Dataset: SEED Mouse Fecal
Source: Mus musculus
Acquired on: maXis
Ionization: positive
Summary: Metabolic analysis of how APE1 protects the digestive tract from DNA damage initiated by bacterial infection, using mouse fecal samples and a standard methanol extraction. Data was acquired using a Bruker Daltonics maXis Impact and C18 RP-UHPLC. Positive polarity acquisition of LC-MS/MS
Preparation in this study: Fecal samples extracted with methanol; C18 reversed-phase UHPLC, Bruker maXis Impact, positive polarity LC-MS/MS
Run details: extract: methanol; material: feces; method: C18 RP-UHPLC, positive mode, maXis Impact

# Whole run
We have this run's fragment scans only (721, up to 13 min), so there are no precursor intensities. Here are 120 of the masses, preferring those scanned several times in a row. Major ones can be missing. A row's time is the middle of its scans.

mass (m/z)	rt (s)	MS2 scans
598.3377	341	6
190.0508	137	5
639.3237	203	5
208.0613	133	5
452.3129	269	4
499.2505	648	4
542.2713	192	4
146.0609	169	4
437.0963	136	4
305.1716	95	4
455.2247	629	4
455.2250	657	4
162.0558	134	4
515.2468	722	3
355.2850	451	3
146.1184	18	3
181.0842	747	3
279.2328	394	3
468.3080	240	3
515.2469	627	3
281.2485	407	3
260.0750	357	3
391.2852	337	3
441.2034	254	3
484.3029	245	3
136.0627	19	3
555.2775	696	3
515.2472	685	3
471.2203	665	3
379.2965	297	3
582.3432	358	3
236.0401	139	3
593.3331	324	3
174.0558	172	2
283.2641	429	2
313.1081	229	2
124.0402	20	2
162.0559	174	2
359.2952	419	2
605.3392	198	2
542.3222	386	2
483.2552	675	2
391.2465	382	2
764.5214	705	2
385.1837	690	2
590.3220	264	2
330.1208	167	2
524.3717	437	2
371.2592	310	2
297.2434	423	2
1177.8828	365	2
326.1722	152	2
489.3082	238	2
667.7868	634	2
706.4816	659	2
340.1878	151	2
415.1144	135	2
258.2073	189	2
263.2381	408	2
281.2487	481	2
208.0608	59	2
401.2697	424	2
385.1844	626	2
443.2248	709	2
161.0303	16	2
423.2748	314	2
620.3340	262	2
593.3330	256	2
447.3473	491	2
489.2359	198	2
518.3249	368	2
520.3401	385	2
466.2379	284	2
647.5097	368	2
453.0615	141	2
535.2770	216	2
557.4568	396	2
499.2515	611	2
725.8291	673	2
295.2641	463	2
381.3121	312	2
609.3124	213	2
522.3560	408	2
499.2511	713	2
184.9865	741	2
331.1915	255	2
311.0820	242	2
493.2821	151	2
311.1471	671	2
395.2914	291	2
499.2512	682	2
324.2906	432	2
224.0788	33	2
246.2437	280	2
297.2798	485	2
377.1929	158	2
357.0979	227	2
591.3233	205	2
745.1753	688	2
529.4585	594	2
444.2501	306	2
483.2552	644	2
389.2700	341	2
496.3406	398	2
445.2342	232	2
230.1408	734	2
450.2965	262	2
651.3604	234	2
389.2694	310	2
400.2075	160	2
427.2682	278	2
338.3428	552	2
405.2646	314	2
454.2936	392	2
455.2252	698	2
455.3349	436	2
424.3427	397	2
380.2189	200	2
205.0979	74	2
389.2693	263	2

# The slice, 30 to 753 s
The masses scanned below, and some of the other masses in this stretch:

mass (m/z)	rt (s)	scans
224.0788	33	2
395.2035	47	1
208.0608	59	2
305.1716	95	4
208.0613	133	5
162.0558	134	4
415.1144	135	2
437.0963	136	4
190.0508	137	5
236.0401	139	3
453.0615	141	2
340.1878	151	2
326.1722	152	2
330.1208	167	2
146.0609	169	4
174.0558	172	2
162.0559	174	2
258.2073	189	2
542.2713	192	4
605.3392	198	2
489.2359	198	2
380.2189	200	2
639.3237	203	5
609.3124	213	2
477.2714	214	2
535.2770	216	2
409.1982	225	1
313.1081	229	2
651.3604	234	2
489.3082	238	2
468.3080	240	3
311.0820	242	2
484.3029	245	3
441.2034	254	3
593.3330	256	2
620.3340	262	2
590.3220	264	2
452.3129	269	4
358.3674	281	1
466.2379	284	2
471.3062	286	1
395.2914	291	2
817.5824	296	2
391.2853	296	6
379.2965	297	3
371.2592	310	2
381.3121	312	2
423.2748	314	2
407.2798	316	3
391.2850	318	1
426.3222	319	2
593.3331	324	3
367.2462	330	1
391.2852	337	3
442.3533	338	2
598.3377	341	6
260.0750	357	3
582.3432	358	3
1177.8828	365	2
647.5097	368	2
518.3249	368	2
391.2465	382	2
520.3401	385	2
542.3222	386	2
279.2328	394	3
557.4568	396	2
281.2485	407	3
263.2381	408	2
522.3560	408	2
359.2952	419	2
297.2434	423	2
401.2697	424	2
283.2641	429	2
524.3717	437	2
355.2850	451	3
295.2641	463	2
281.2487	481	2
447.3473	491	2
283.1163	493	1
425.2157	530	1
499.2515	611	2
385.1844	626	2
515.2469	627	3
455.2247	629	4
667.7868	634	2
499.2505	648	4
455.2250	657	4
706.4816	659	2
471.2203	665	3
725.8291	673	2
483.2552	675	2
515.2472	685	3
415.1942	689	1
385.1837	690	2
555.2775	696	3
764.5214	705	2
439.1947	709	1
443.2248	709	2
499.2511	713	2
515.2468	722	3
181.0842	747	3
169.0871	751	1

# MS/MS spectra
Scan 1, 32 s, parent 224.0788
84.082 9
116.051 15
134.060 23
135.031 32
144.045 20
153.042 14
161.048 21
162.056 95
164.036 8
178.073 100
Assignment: Ion formula probably C8H10N5O3+. The call may need more than this one scan.
Ranked candidates for C8H9N5O3 [M+H]+: 2-[(6-oxo-1,7-dihydropurin-2-yl)amino]propanoic acid, CC(Nc1nc2nc[nH]c2c(=O)[nH]1)C(=O)O (0.34); 2-(2-amino-6-oxo-1H-purin-7-yl)propanoic acid, CC(C(=O)O)n1cnc2nc(N)[nH]c(=O)c21 (0.03); other (0.63)
Annotated peaks: 84.082: C5H10N+; 134.060: C6H6N4+•; 135.031: C5H3N4O+; 153.042: C5H5N4O2+; 178.073: C7H8N5O+

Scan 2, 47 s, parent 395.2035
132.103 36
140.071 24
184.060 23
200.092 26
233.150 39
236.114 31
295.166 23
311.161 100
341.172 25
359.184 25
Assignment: C16H31N2O9+; most likely C16H30N2O9 as [M+H]+. No structure assigned.
Ranked candidates for C16H30N2O9 [M+H]+: CC(C)CC(NC(=O)C(NCC(=O)C(O)C(O)C(O)CO)C(C)O)C(=O)O (in silico) (0.10); other (0.90)
Annotated peaks: 132.103: C6H14NO2+; 140.071: C7H10NO2+; 200.092: C9H14NO4+; 233.150: C10H21N2O4+; 236.114: C9H18NO6+; 295.166: C15H23N2O4+; 311.161: C15H23N2O5+; 341.172: C16H25N2O6+; 359.184: C16H27N2O7+

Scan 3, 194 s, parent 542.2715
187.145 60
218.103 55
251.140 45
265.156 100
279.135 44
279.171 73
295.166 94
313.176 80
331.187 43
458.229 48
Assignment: C25H40N3O10+; most likely C25H39N3O10 as [M+H]+. No structure assigned. Class: Carboxylic acids and derivatives.
Ranked candidates for C25H39N3O10 [M+H]+: CC(C)CC(NC(=O)C(NCC(=O)C(O)C(O)C(O)CO)C(C)O)C(=O)NC(Cc1ccccc1)C(=O)O (in silico) (0.18); CCC(C)C(NC(=O)C(NCC(=O)C(O)C(O)C(O)CO)C(C)O)C(=O)NC(Cc1ccccc1)C(=O)O (in silico) (0.03); other (0.79)
Annotated peaks: 187.145: C9H19N2O2+; 218.103: C9H16NO5+; 251.140: C13H19N2O3+; 265.156: C14H21N2O3+; 279.135: C14H19N2O4+; 279.171: C15H23N2O3+; 295.166: C15H23N2O4+; 313.176: C15H25N2O5+; 331.187: C15H27N2O6+; 458.229: C21H34N2O9+•

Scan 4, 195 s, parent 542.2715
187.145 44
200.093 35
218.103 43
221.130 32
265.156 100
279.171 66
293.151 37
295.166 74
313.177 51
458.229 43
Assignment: C25H40N3O10+; most likely C25H39N3O10 as [M+H]+. No structure assigned.
Ranked candidates for C25H39N3O10 [M+H]+: CC(C)CC(NC(=O)C(NCC(=O)C(O)C(O)C(O)CO)C(C)O)C(=O)NC(Cc1ccccc1)C(=O)O (in silico) (0.18); CCC(C)C(NC(=O)C(NCC(=O)C(O)C(O)C(O)CO)C(C)O)C(=O)NC(Cc1ccccc1)C(=O)O (in silico) (0.03); other (0.79)
Annotated peaks: 187.145: C9H19N2O2+; 200.093: C9H14NO4+; 218.103: C9H16NO5+; 221.130: C12H17N2O2+; 265.156: C14H21N2O3+; 279.171: C15H23N2O3+; 293.151: C15H21N2O4+; 295.166: C15H23N2O4+; 313.177: C15H25N2O5+

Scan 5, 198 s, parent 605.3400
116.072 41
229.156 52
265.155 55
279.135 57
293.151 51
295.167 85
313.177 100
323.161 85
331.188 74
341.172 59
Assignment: C27H49N4O11+; most likely C27H48N4O11 as [M+H]+. No structure assigned.
Annotated peaks: 116.072: C5H10NO2+; 229.156: C11H21N2O3+; 265.155: C14H21N2O3+; 279.135: C14H19N2O4+; 293.151: C15H21N2O4+; 295.167: C15H23N2O4+; 313.177: C15H25N2O5+; 323.161: C16H23N2O5+; 331.188: C15H27N2O6+; 341.172: C16H25N2O6+

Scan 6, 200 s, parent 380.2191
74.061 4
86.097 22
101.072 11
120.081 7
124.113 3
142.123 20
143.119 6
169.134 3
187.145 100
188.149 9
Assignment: C19H30N3O5+; most likely C19H29N3O5 as [M+H]+. No structure assigned. Class: Polypeptides.
Ranked candidates for C19H29N3O5 [M+H]+: Thr-Ile-Phe, CCC(C)C(NC(=O)C(N)C(C)O)C(=O)NC(Cc1ccccc1)C(=O)O (0.44); Thr-Leu-Phe, CC(C)CC(NC(=O)C(N)C(C)O)C(=O)NC(Cc1ccccc1)C(=O)O (0.07); other (0.49)
Annotated peaks: 86.097: C5H12N+; 101.072: C4H9N2O+; 120.081: C8H10N+; 142.123: C8H16NO+; 143.119: C7H15N2O+; 187.145: C9H19N2O2+

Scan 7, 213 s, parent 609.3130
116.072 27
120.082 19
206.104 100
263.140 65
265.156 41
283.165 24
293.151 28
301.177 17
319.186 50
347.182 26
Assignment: C29H45N4O10+; most likely C29H44N4O10 as [M+H]+. No structure assigned.
Annotated peaks: 116.072: C5H10NO2+; 120.082: C8H10N+; 206.104: C8H16NO5+; 263.140: C14H19N2O3+; 265.156: C14H21N2O3+; 283.165: C14H23N2O4+; 293.151: C15H21N2O4+; 301.177: C14H25N2O5+; 347.182: C15H27N2O7+

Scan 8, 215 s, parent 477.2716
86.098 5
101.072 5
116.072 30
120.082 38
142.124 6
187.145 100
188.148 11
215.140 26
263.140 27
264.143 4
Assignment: C24H37N4O6+; most likely C24H36N4O6 as [M+H]+. No structure assigned.
Ranked candidates for C24H36N4O6 [M+H]+: CCC(C)C(NC(=O)C(N)C(C)O)C(=O)NC(Cc1ccccc1)C(=O)N1CCCC1C(=O)O (in silico) (0.13); CC(C)CC(NC(=O)C(N)C(C)O)C(=O)NC(Cc1ccccc1)C(=O)N1CCCC1C(=O)O (in silico) (0.08); other (0.79)
Annotated peaks: 101.072: C4H9N2O+; 116.072: C5H10NO2+; 120.082: C8H10N+; 142.124: C8H16NO+; 187.145: C9H19N2O2+; 215.140: C10H19N2O3+; 263.140: C14H19N2O3+

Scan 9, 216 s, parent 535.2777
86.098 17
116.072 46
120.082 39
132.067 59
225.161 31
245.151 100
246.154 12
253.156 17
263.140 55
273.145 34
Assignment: C26H39N4O8+; most likely C26H38N4O8 as [M+H]+. No structure assigned. Class: Polypeptides.
Annotated peaks: 86.098: C5H12N+; 116.072: C5H10NO2+; 120.082: C8H10N+; 132.067: C5H10NO3+; 225.161: C12H21N2O2+; 245.151: C11H21N2O4+; 253.156: C13H21N2O3+; 263.140: C14H19N2O3+; 273.145: C12H21N2O5+

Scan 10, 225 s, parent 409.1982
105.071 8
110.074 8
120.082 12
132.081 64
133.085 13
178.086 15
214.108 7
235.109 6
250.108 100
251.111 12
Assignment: Fragments with one fitting formula: 132.081 C9H10N+, 120.082 C8H10N+, 105.071 C8H9+.

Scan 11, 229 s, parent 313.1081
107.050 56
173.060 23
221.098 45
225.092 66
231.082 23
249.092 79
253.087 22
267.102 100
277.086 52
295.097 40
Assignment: Composition C18H17O5+; not identified further.
Annotated peaks: 107.050: C7H7O+; 173.060: C11H9O2+; 221.098: C16H13O+; 225.092: C15H13O2+; 231.082: C17H11O+; 249.092: C17H13O2+; 253.087: C16H13O3+; 267.102: C17H15O3+; 277.086: C18H13O3+; 295.097: C18H15O4+

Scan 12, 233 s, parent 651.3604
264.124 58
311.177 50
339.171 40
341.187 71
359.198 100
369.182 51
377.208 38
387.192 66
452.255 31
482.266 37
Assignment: C32H51N4O10+; most likely C32H50N4O10 as [M+H]+. No structure assigned.
Ranked candidates for C32H50N4O10 [M+H]+: CC(C)CC(NC(=O)C(Cc1ccccc1)NCC(=O)C(O)C(O)C(O)CO)C(=O)NC(CC(C)C)C(=O)N1CCCC1C(=O)O (in silico) (0.18); other (0.82)
Annotated peaks: 264.124: C14H18NO4+; 311.177: C19H23N2O2+; 339.171: C20H23N2O3+; 341.187: C20H25N2O3+; 359.198: C20H27N2O4+; 369.182: C21H25N2O4+; 377.208: C20H29N2O5+; 387.192: C21H27N2O5+; 452.255: C23H36N2O7+•; 482.266: C24H38N2O8+•

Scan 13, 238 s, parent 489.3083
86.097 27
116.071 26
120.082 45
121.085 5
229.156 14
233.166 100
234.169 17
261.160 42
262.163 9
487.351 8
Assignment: C26H41N4O5+; most likely C26H40N4O5 as [M+H]+. No structure assigned.
Annotated peaks: 86.097: C5H12N+; 116.071: C5H10NO2+; 120.082: C8H10N+; 229.156: C11H21N2O3+; 233.166: C14H21N2O+; 261.160: C15H21N2O2+

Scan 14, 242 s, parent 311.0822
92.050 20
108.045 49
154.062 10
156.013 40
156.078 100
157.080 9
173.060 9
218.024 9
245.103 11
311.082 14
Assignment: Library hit: Sulfadimethoxine; C12H14N4O4S; [M+H]+; COc1cc(NS(=O)(=O)c2ccc(N)cc2)nc(OC)n1. Alternative with the same formula: Sulfadoxine (COc1ncnc(NS(=O)(=O)c2ccc(N)cc2)c1OC).
Annotated peaks: 92.050: C6H6N+; 108.045: C6H6NO+; 154.062: C6H8N3O2+; 156.013: C6H6NO2S+; 156.078: C6H10N3O2+; 218.024: C6H8N3O4S+; 311.082: precursor

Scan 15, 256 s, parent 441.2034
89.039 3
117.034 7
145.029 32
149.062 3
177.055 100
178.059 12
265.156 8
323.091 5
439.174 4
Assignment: Level 3: C24H28N2O6 | [M+H]+ | Diferuloyl putrescine or isomer | COc1cc(C=CC(=O)NCCCCNC(=O)C=Cc2ccc(O)c(OC)c2)ccc1O.
Annotated peaks: 117.034: C8H5O+; 145.029: C9H5O2+; 177.055: C10H9O3+; 265.156: C14H21N2O3+

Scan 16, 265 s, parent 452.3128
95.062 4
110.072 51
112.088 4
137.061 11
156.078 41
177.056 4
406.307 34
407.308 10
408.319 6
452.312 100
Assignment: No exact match. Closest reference: FA 18:2 amide of histidine ([M+H]+ 418.3064), shifted by +34.0055 (+H2O2). That gives C24H41N3O5 ([M+H]+). Treat the relationship as a lead only.
Annotated peaks: 110.072: C5H8N3+; 112.088: C5H10N3+; 156.078: C6H10N3O2+; 406.307: C23H40N3O3+; 452.312: precursor

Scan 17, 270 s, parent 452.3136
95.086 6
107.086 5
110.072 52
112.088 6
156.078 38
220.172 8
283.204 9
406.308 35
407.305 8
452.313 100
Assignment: C24H42N3O5+; most likely C24H41N3O5 as [M+H]+. No structure assigned.
Ranked candidates for C24H41N3O5 [M+H]+: O=C(O)CCCCCCCCCCCCCCCCC(=O)NC(Cc1cnc[nH]1)C(=O)O (in silico) (0.12); other (0.88)
Annotated peaks: 95.086: C7H11+; 107.086: C8H11+; 110.072: C5H8N3+; 112.088: C5H10N3+; 156.078: C6H10N3O2+; 220.172: C14H22NO+; 283.204: C15H27N2O3+; 406.308: C23H40N3O3+; 452.313: precursor

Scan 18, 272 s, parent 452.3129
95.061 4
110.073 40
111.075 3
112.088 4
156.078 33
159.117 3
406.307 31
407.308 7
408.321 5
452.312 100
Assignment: C24H42N3O5+; most likely C24H41N3O5 as [M+H]+. No structure assigned.
Ranked candidates for C24H41N3O5 [M+H]+: O=C(O)CCCCCCCCCCCCCCCCC(=O)NC(Cc1cnc[nH]1)C(=O)O (in silico) (0.12); O=C(CCCCCCCC1OC1CCCCCCCCO)NC(Cc1cnc[nH]1)C(=O)O (in silico) (0.04); other (0.84)
Annotated peaks: 95.061: C5H7N2+; 110.073: C5H8N3+; 112.088: C5H10N3+; 156.078: C6H10N3O2+; 159.117: C12H15+; 452.312: precursor

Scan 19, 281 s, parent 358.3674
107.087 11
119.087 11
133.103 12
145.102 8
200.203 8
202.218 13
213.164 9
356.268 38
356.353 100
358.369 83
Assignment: Composition C22H48NO2+; not identified further. A better scan would help confirm this.

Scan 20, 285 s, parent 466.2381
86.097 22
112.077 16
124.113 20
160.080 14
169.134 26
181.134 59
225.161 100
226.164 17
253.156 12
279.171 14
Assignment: C23H36N3O5S+; most likely C23H35N3O5S as [M+H]+. No structure assigned.
Annotated peaks: 86.097: C5H12N+; 112.077: C6H10NO+; 124.113: C8H14N+; 160.080: C7H14NOS+; 169.134: C9H17N2O+; 181.134: C10H17N2O+; 225.161: C12H21N2O2+; 253.156: C13H21N2O3+; 279.171: C15H23N2O3+

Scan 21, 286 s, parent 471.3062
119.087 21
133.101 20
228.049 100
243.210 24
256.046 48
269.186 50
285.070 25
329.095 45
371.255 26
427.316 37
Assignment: Fragments with one fitting formula: 133.101 C10H13+, 119.087 C9H11+.

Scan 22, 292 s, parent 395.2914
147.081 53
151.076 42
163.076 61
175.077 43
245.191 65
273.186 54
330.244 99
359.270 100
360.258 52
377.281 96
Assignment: C22H39N2O4+; most likely C22H38N2O4 as [M+H]+. No structure assigned.
Annotated peaks: 147.081: C10H11O+; 151.076: C9H11O2+; 163.076: C10H11O2+; 175.077: C11H11O2+; 245.191: C17H25O+; 330.244: C21H32NO2+; 359.270: C22H35N2O2+; 377.281: C22H37N2O3+

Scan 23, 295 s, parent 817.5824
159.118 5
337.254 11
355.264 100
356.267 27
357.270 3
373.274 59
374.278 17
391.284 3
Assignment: Ion formula probably C48H81O10+.
Annotated peaks: 159.118: C12H15+; 337.254: C24H33O+; 355.264: C24H35O2+; 373.274: C24H37O3+

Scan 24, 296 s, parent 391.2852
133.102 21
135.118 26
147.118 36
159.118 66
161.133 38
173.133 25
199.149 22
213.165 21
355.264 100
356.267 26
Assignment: C24H39O4+; most likely C24H38O4 as [M+H]+. No structure assigned.
Ranked candidates: CC(CCC(=O)O)C1CCC2C3CC(=O)C4CC(O)CCC4(C)C3CCC12C as [M+H]+ (0.16); 3beta,7beta-Dihydroxychol-5-en-24-oic Acid, CC(CCC(=O)O)C1CCC2C3C(O)C=C4CC(O)CCC4(C)C3CCC12C as [M+H]+ (0.06); Muricholic acid, CC(CCC(=O)O)C1CCC2C3C(O)C(O)C4CC(O)CCC4(C)C3CCC12C as [M+H-H2O]+ (0.04); 12alpha-hydroxy-3-oxo-5beta-cholan-24-oate, CC(CCC(=O)O)C1CCC2C3CCC4CC(=O)CCC4(C)C3CC(O)C12C as [M+H]+ (0.04); other (0.70)
Annotated peaks: 133.102: C10H13+; 135.118: C10H15+; 147.118: C11H15+; 159.118: C12H15+; 161.133: C12H17+; 173.133: C13H17+; 199.149: C15H19+; 213.165: C16H21+; 355.264: C24H35O2+

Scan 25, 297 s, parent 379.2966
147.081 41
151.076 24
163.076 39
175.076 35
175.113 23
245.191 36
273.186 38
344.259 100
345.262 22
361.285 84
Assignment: Ion formula probably C22H39N2O3+.
Annotated peaks: 147.081: C10H11O+; 151.076: C9H11O2+; 163.076: C10H11O2+; 175.076: C11H11O2+; 175.113: C12H15O+; 245.191: C17H25O+; 344.259: C22H34NO2+; 361.285: C22H37N2O2+

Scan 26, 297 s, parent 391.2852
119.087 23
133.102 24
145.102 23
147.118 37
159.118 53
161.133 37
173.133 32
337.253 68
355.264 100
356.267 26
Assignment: C24H39O4+; most likely C24H38O4 as [M+H]+. No structure assigned.
Ranked candidates: CC(CCC(=O)O)C1CCC2C3CC(=O)C4CC(O)CCC4(C)C3CCC12C as [M+H]+ (0.16); 3beta,7beta-Dihydroxychol-5-en-24-oic Acid, CC(CCC(=O)O)C1CCC2C3C(O)C=C4CC(O)CCC4(C)C3CCC12C as [M+H]+ (0.06); Muricholic acid, CC(CCC(=O)O)C1CCC2C3C(O)C(O)C4CC(O)CCC4(C)C3CCC12C as [M+H-H2O]+ (0.04); 12alpha-hydroxy-3-oxo-5beta-cholan-24-oate, CC(CCC(=O)O)C1CCC2C3CCC4CC(=O)CCC4(C)C3CC(O)C12C as [M+H]+ (0.04); other (0.70)
Annotated peaks: 119.087: C9H11+; 133.102: C10H13+; 145.102: C11H13+; 147.118: C11H15+; 159.118: C12H15+; 161.133: C12H17+; 173.133: C13H17+; 337.253: C24H33O+; 355.264: C24H35O2+

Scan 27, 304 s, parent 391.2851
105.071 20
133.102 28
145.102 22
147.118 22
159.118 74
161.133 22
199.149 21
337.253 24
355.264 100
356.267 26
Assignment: C24H39O4+; most likely C24H40O5 as [M+H-H2O]+. No structure assigned.
Ranked candidates: 3alpha,12alpha-Dihydroxy-5beta-chol-8-en-24-oic Acid, CC(CCC(=O)O)C1CCC2C3=C(CC(O)C21C)C1(C)CCC(O)CC1CC3 as [M+H]+ (0.16); cholic acid, CC(CCC(=O)O)C1CCC2C3C(O)CC4CC(O)CCC4(C)C3CC(O)C12C as [M+H-H2O]+ (0.10); avicholic acid, CC(CCC(=O)O)C1C(O)CC2C3C(O)CC4CC(O)CCC4(C)C3CCC21C as [M+H-H2O]+ (0.03); other (0.71)
Annotated peaks: 105.071: C8H9+; 133.102: C10H13+; 145.102: C11H13+; 147.118: C11H15+; 159.118: C12H15+; 161.133: C12H17+; 199.149: C15H19+; 337.253: C24H33O+; 355.264: C24H35O2+

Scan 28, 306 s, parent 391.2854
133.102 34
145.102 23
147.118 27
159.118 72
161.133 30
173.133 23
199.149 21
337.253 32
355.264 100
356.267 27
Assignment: C24H39O4+; most likely C24H38O4 as [M+H]+. No structure assigned.
Ranked candidates: CC(CCC(=O)O)C1CCC2C3CC(=O)C4CC(O)CCC4(C)C3CCC12C as [M+H]+ (0.16); 3beta,7beta-Dihydroxychol-5-en-24-oic Acid, CC(CCC(=O)O)C1CCC2C3C(O)C=C4CC(O)CCC4(C)C3CCC12C as [M+H]+ (0.06); Muricholic acid, CC(CCC(=O)O)C1CCC2C3C(O)C(O)C4CC(O)CCC4(C)C3CCC12C as [M+H-H2O]+ (0.04); 12alpha-hydroxy-3-oxo-5beta-cholan-24-oate, CC(CCC(=O)O)C1CCC2C3CCC4CC(=O)CCC4(C)C3CC(O)C12C as [M+H]+ (0.04); other (0.70)
Annotated peaks: 133.102: C10H13+; 145.102: C11H13+; 147.118: C11H15+; 159.118: C12H15+; 161.133: C12H17+; 173.133: C13H17+; 199.149: C15H19+; 337.253: C24H33O+; 355.264: C24H35O2+

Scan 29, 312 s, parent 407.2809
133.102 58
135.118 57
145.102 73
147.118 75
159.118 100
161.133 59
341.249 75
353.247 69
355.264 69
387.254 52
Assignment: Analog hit: 1beta,3alpha,7alpha-Trihydroxy-5beta-cholan-24-oic Acid | CC(CCC(=O)O)C1CCC2C3C(O)CC4CC(O)CC(O)C4(C)C3CCC12C | [M+H-2H2O]+ | delta +34.0055 | +H2O2. That gives C24H39O5+. The scaffold is a hypothesis.
Annotated peaks: 133.102: C10H13+; 135.118: C10H15+; 145.102: C11H13+; 147.118: C11H15+; 159.118: C12H15+; 161.133: C12H17+

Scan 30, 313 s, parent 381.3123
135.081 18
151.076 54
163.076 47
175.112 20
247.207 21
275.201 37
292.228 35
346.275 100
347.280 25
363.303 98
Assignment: Ion formula probably C22H41N2O3+.
Annotated peaks: 135.081: C9H11O+; 151.076: C9H11O2+; 163.076: C10H11O2+; 175.112: C12H15O+; 247.207: C17H27O+; 292.228: C18H30NO2+; 346.275: C22H36NO2+; 363.303: C22H39N2O2+

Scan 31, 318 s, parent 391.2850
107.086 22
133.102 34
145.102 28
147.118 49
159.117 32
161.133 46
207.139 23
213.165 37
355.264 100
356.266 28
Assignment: C24H39O4+; most likely C24H38O4 as [M+H]+. No structure assigned.
Ranked candidates: CC(CCC(=O)O)C1CCC2C3CC(=O)C4CC(O)CCC4(C)C3CCC12C as [M+H]+ (0.16); 3beta,7beta-Dihydroxychol-5-en-24-oic Acid, CC(CCC(=O)O)C1CCC2C3C(O)C=C4CC(O)CCC4(C)C3CCC12C as [M+H]+ (0.06); Muricholic acid, CC(CCC(=O)O)C1CCC2C3C(O)C(O)C4CC(O)CCC4(C)C3CCC12C as [M+H-H2O]+ (0.04); 12alpha-hydroxy-3-oxo-5beta-cholan-24-oate, CC(CCC(=O)O)C1CCC2C3CCC4CC(=O)CCC4(C)C3CC(O)C12C as [M+H]+ (0.04); other (0.70)
Annotated peaks: 107.086: C8H11+; 133.102: C10H13+; 145.102: C11H13+; 147.118: C11H15+; 159.117: C12H15+; 161.133: C12H17+; 207.139: C13H19O2+; 213.165: C16H21+; 355.264: C24H35O2+

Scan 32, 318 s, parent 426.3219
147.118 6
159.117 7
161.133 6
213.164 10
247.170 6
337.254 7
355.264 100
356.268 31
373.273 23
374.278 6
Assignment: cholic acid, CC(CCC(=O)O)C1CCC2C3C(O)CC4CC(O)CCC4(C)C3CC(O)C12C or a close isomer (C24H40O5, [M+NH4]+).
Ranked candidates for C24H40O5 [M+NH4]+: cholic acid, CC(CCC(=O)O)C1CCC2C3C(O)CC4CC(O)CCC4(C)C3CC(O)C12C (0.45); Muricholic acid, CC(CCC(=O)O)C1CCC2C3C(O)C(O)C4CC(O)CCC4(C)C3CCC12C (0.10); CC(CCC(=O)O)C1C(O)CC2C3C(O)CC4CCCCC4(C)C3CC(O)C21C (0.07); CC(CCC(=O)O)C1CC(O)C2C3CCC4CC(O)CCC4(C)C3C(O)CC12C (0.05); 1,3,12-Trihydroxycholan-24-oic acid, CC(CCC(=O)O)C1CCC2C3CCC4CC(O)CC(O)C4(C)C3CC(O)C12C (0.04); other (0.29)
Annotated peaks: 147.118: C11H15+; 159.117: C12H15+; 161.133: C12H17+; 213.164: C16H21+; 337.254: C24H33O+; 355.264: C24H35O2+

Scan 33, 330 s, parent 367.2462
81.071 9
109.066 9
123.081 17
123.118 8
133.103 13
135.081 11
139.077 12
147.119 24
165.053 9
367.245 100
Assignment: Fragments with one fitting formula: 147.119 C11H15+, 139.077 C8H11O2+, 133.103 C10H13+, 123.118 C9H15+, 109.066 C7H9O+, 81.071 C6H9+.

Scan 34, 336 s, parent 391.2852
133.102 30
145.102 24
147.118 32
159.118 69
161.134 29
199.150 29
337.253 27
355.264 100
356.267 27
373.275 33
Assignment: C24H39O4+; most likely C24H38O4 as [M+H]+. No structure assigned. Class: Steroids and steroid derivatives.
Ranked candidates for C24H38O4 [M+H]+: CC(CCC(=O)O)C1CCC2C3CC(=O)C4CC(O)CCC4(C)C3CCC12C (0.09); 3beta,7beta-Dihydroxychol-5-en-24-oic Acid, CC(CCC(=O)O)C1CCC2C3C(O)C=C4CC(O)CCC4(C)C3CCC12C (0.05); other (0.86)
Annotated peaks: 133.102: C10H13+; 145.102: C11H13+; 147.118: C11H15+; 159.118: C12H15+; 161.134: C12H17+; 199.150: C15H19+; 337.253: C24H33O+; 355.264: C24H35O2+; 373.275: C24H37O3+

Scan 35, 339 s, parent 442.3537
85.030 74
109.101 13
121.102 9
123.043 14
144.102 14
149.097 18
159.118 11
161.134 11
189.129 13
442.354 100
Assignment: Lipid: CAR 18:1;O (C25H47NO5, [M+H]+).
Annotated peaks: 85.030: C4H5O2+; 109.101: C8H13+; 121.102: C9H13+; 144.102: C7H14NO2+; 149.097: C10H13O+; 159.118: C12H15+; 161.134: C12H17+; 189.129: C13H17O+; 442.354: precursor

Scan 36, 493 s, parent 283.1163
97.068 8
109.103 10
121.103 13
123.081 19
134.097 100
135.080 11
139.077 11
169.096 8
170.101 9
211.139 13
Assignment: Fragments with one fitting formula: 134.097 C9H12N+, 123.081 C8H11O+, 109.103 C8H13+.

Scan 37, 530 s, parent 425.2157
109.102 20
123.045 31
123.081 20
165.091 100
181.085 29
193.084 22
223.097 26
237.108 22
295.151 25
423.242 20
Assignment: Ion formula probably C20H34NaO8+. The call may need more than this one scan.
Annotated peaks: 109.102: C8H13+; 123.045: C7H7O2+; 123.081: C8H11O+; 165.091: C10H13O2+; 181.085: C8H14NaO3+; 193.084: C9H14NaO3+

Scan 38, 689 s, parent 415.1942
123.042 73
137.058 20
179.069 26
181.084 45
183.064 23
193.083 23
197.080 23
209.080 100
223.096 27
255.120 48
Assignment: No confident match or formula.

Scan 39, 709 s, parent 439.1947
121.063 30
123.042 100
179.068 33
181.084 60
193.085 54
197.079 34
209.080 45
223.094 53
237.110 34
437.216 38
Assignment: No annotation.

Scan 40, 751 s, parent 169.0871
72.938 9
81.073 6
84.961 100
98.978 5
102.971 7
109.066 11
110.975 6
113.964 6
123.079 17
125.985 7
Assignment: Ion formula probably C9H13O3+. The call may need more than this one scan. Some main peaks are unassigned, so the spectrum may be mixed.

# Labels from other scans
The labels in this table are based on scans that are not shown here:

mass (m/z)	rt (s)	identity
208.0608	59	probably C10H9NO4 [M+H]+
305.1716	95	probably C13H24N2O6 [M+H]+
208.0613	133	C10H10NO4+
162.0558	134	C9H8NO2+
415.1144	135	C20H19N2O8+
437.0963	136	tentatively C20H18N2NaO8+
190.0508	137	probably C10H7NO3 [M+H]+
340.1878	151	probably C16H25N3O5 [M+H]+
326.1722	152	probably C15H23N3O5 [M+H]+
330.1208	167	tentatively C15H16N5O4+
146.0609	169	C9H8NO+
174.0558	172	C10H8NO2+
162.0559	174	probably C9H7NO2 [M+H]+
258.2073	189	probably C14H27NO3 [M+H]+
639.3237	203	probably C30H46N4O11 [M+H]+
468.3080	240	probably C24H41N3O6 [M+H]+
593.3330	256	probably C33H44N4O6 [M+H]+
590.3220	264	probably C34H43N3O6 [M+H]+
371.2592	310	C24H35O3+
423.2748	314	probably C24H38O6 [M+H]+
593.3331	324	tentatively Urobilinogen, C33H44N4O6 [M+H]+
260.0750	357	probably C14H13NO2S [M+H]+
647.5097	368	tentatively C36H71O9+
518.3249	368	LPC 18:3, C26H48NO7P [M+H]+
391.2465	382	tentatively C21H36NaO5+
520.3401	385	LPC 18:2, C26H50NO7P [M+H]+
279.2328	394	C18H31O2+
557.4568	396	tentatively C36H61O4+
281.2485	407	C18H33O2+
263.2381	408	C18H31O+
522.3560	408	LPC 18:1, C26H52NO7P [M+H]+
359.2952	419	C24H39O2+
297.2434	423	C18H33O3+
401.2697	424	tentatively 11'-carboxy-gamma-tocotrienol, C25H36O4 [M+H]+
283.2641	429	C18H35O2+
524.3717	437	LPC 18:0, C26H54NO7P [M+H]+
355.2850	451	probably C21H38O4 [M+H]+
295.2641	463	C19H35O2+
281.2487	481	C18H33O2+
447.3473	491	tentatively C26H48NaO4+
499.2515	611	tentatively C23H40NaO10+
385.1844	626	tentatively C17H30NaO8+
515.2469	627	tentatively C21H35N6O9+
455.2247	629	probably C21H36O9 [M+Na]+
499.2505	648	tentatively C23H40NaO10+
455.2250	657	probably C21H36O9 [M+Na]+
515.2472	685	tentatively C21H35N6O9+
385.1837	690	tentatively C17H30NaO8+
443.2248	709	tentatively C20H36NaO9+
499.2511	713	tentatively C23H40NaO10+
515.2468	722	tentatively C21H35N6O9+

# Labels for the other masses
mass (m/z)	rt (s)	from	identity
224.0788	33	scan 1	tentatively C8H10N5O3+
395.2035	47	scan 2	probably C16H30N2O9 [M+H]+
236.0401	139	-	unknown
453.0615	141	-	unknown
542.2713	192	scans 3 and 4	probably C25H39N3O10 [M+H]+
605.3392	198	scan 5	probably C27H48N4O11 [M+H]+
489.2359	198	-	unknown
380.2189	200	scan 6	probably C19H29N3O5 [M+H]+
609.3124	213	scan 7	probably C29H44N4O10 [M+H]+
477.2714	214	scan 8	probably C24H36N4O6 [M+H]+
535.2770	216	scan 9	probably C26H38N4O8 [M+H]+
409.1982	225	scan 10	unknown
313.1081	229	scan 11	C18H17O5+
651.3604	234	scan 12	probably C32H50N4O10 [M+H]+
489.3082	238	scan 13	probably C26H40N4O5 [M+H]+
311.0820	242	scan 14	putatively Sulfadimethoxine or an isomer, C12H14N4O4S [M+H]+, often an added standard
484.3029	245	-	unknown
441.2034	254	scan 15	tentatively Diferuloyl putrescine or an isomer, C24H28N2O6 [M+H]+
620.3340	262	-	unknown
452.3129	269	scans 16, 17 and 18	probably C24H41N3O5 [M+H]+
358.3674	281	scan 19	probably C22H48NO2+
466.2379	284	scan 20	probably C23H35N3O5S [M+H]+
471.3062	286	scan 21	unknown
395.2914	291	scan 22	probably C22H38N2O4 [M+H]+
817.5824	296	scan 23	tentatively C48H81O10+
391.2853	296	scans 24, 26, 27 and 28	probably C24H38O4 [M+H]+
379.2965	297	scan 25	tentatively C22H39N2O3+
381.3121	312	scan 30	tentatively C22H41N2O3+
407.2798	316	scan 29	C24H39O5+
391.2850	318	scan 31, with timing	probably [M+H-H2O]+ of the molecule that gives 426.3222 (cholic acid or an isomer)
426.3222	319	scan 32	cholic acid or an isomer, C24H40O5 [M+NH4]+
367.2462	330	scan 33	unknown
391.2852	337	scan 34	probably C24H38O4 [M+H]+
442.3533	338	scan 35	CAR 18:1;O, C25H47NO5 [M+H]+
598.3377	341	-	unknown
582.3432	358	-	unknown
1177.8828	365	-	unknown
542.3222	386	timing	probably [M+Na]+ of the molecule that gives 520.3401 (LPC 18:2)
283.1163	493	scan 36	unknown
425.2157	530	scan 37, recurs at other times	tentatively C20H34NaO8+ (perhaps background, or a peak's tail)
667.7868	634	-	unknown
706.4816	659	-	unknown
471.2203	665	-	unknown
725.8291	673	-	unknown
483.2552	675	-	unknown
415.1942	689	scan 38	unknown
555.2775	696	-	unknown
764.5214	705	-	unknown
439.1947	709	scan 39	unknown
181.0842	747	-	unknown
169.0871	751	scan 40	tentatively C9H13O3+ (the spectrum may be mixed)

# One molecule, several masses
- At 319 s, 2 masses probably come from one molecule, cholic acid or an isomer (C24H40O5): 426.3222 [M+NH4]+ and 391.2850 [M+H-H2O]+.
- At 385 s, 2 masses probably come from one molecule, LPC 18:2 (C26H50NO7P): 520.3401 [M+H]+ and 542.3222 [M+Na]+.